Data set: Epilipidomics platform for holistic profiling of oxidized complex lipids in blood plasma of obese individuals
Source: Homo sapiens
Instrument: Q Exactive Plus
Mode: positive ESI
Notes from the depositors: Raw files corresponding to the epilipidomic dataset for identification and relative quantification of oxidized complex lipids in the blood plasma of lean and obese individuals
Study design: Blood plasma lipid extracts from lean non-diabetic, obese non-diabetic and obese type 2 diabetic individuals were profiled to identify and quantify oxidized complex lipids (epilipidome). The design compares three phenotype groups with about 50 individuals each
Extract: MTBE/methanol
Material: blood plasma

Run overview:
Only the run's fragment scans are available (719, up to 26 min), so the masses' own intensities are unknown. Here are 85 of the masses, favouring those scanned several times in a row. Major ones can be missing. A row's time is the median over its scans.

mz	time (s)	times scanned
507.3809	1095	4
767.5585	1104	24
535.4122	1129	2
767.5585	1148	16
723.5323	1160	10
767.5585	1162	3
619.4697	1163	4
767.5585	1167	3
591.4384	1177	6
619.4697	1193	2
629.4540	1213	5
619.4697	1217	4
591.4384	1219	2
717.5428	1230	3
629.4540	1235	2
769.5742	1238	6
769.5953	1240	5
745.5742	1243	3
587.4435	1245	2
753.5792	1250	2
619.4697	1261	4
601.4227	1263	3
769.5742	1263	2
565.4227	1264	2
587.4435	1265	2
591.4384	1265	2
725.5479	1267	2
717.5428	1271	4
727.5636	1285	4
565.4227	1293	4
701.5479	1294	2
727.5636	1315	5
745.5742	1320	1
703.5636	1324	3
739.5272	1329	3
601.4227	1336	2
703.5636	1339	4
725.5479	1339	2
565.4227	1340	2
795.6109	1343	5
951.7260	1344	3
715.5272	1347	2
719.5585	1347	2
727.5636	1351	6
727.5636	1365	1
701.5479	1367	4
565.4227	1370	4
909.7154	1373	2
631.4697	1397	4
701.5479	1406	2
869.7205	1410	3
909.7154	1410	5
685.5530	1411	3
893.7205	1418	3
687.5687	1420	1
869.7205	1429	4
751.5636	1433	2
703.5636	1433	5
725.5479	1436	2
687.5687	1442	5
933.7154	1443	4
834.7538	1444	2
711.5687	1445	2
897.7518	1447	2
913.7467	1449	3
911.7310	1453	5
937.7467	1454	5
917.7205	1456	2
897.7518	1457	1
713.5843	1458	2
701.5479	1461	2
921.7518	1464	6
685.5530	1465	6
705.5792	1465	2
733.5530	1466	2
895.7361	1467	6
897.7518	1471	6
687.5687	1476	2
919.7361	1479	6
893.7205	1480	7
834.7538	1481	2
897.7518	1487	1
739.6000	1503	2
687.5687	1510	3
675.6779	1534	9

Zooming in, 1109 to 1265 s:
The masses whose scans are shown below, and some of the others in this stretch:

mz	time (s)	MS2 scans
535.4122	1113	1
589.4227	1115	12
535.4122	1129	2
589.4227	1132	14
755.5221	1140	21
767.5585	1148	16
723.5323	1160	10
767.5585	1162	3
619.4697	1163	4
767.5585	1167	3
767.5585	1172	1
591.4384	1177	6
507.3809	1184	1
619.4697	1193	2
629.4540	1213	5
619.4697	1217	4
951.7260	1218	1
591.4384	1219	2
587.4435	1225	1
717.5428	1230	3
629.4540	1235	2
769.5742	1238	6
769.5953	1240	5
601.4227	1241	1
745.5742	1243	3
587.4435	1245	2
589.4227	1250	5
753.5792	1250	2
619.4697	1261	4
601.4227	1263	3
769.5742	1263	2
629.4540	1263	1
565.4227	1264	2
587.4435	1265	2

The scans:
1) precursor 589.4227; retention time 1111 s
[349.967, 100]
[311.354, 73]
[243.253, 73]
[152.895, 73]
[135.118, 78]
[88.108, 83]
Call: Ion formula probably C32H62O7P+. This scan alone may not settle the call.

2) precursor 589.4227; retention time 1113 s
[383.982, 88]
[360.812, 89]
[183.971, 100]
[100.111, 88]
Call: Ion formula probably C32H62O7P+. This scan alone may not settle the call.

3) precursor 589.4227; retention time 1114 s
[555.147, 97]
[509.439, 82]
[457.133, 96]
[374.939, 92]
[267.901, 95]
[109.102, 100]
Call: Ion formula probably C32H62O7P+. This scan alone may not settle the call.

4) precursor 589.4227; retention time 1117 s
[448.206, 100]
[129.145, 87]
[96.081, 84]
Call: Ion formula probably C32H62O7P+. This scan alone may not settle the call. Much of the strong signal is not assigned to this ion.

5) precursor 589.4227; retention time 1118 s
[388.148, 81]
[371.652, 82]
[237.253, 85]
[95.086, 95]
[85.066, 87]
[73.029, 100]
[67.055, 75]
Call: A weak lead: PA 29:0, C32H63O8P, [M+H-H2O]+. This scan alone may not settle the call. (p = 0.65).
Peak formulas, by exact mass: 67.055: C5H7+; 73.029: C3H5O2+; 85.066: C5H9O+; 95.086: C7H11+

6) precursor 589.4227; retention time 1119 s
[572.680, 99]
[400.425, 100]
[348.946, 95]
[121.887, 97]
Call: Ion formula probably C32H62O7P+. This scan alone may not settle the call.

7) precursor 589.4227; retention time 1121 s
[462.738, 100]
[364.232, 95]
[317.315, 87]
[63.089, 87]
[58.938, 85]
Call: Ion formula probably C32H62O7P+. This scan alone may not settle the call. Much of the strong signal is not assigned to this ion.

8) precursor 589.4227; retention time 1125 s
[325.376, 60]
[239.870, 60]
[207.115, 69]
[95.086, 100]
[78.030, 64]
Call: Ion formula probably C32H62O7P+. This scan alone may not settle the call.

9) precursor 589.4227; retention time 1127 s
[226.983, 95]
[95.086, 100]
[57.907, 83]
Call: Ion formula probably C32H62O7P+. This scan alone may not settle the call.

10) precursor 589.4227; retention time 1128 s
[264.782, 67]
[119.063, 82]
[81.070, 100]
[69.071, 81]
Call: Ion formula probably C32H62O7P+. This scan alone may not settle the call. (p = 0.69).
Peak formulas, by exact mass: 69.071: C5H9+; 81.070: C6H9+
Structure candidates for C32H63O8P [M+H-H2O]+, most likely first: CCCCCCCCCCCCCC(=O)OCC(COP(=O)(O)OC)OC(=O)CCCCCCCCCCCCC, p=10%; something else, p=90%

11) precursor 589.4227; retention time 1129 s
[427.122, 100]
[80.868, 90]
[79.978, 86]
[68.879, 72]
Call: Ion formula probably C32H62O7P+. This scan alone may not settle the call.

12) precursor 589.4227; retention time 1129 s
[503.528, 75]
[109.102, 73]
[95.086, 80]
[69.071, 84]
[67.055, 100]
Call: A weak lead: PA 29:0, C32H63O8P, [M+H-H2O]+. This scan alone may not settle the call. (p = 0.65).
Peak formulas, by exact mass: 67.055: C5H7+; 69.071: C5H9+; 95.086: C7H11+; 109.102: C8H13+

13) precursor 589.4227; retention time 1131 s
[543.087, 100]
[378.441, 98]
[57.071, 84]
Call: Ion formula probably C32H62O7P+. This scan alone may not settle the call.

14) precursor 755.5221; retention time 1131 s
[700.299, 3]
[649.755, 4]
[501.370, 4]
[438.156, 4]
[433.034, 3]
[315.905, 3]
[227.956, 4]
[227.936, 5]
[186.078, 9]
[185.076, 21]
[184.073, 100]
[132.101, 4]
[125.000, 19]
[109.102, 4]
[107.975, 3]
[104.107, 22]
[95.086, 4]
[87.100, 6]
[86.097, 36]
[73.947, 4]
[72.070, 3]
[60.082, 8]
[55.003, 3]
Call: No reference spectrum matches. No confident formula. By mass alone: 104.107 C5H14NO+, 86.097 C5H12N+.

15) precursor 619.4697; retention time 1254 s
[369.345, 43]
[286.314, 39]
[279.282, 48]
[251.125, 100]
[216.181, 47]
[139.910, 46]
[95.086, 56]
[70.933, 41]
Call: Ion formula probably C34H68O7P+. This scan alone may not settle the call. Much of the strong signal is not assigned to this ion.

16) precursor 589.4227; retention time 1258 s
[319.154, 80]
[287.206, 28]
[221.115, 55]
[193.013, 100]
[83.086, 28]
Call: Ion formula probably C32H62O7P+. This scan alone may not settle the call.

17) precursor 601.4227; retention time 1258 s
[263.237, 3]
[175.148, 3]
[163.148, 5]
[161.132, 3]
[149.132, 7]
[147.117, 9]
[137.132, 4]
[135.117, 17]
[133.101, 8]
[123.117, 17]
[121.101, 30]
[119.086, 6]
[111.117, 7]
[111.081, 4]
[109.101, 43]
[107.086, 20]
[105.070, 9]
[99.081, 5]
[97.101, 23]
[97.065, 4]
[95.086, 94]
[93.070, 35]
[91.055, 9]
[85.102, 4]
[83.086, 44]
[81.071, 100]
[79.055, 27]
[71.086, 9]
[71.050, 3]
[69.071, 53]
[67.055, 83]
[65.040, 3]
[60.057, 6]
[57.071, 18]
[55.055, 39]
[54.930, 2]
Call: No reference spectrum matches. No confident formula. By mass alone: 135.117 C10H15+, 133.101 C10H13+, 123.117 C9H15+, 121.101 C9H13+, 119.086 C9H11+, 111.117 C8H15+, 109.101 C8H13+, 107.086 C8H11+, 105.070 C8H9+, 97.101 C7H13+, 95.086 C7H11+, 93.070 C7H9+, 91.055 C7H7+, 83.086 C6H11+, 81.071 C6H9+, 79.055 C6H7+, 71.086 C5H11+.

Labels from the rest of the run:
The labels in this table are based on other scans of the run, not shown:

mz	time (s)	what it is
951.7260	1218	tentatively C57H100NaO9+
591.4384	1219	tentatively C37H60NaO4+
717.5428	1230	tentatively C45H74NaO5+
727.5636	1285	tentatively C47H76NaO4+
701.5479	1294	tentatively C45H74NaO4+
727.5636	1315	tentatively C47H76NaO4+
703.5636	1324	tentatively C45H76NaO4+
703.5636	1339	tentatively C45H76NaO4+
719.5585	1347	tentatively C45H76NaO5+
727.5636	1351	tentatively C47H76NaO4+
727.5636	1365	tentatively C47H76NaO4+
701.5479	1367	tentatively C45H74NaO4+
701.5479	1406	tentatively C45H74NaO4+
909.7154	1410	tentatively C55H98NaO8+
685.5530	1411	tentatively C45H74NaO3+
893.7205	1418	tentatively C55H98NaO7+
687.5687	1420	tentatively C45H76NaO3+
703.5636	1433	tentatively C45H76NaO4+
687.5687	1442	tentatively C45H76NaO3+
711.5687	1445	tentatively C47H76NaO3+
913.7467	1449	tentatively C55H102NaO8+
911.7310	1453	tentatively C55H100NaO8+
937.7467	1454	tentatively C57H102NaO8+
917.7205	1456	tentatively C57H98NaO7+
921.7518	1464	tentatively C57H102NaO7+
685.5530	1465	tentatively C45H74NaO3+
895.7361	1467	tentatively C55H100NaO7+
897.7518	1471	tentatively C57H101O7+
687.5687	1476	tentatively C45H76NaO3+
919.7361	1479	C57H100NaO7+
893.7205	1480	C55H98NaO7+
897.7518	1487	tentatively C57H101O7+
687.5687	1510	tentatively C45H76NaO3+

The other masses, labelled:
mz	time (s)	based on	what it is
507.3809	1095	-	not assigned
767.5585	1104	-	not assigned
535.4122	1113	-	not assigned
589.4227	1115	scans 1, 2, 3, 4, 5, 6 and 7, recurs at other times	tentatively PA 29:0, C32H63O8P [M+H-H2O]+ (perhaps background, or a peak's tail)
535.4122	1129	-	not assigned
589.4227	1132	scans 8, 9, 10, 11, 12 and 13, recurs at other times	tentatively PA 29:0, C32H63O8P [M+H-H2O]+ (perhaps background, or a peak's tail)
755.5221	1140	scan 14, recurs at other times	not assigned (perhaps background, or a peak's tail)
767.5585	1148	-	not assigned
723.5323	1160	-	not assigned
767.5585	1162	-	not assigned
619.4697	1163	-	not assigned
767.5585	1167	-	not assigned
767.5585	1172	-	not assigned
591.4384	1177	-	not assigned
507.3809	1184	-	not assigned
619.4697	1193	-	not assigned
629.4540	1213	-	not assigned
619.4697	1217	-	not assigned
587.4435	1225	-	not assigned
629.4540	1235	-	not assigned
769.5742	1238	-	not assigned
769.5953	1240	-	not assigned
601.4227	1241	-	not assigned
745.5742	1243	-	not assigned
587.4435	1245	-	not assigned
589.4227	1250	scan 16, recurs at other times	tentatively C32H62O7P+ (perhaps background, or a peak's tail)
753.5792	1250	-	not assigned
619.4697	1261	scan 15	tentatively C34H68O7P+ (the spectrum may be mixed)
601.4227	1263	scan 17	not assigned
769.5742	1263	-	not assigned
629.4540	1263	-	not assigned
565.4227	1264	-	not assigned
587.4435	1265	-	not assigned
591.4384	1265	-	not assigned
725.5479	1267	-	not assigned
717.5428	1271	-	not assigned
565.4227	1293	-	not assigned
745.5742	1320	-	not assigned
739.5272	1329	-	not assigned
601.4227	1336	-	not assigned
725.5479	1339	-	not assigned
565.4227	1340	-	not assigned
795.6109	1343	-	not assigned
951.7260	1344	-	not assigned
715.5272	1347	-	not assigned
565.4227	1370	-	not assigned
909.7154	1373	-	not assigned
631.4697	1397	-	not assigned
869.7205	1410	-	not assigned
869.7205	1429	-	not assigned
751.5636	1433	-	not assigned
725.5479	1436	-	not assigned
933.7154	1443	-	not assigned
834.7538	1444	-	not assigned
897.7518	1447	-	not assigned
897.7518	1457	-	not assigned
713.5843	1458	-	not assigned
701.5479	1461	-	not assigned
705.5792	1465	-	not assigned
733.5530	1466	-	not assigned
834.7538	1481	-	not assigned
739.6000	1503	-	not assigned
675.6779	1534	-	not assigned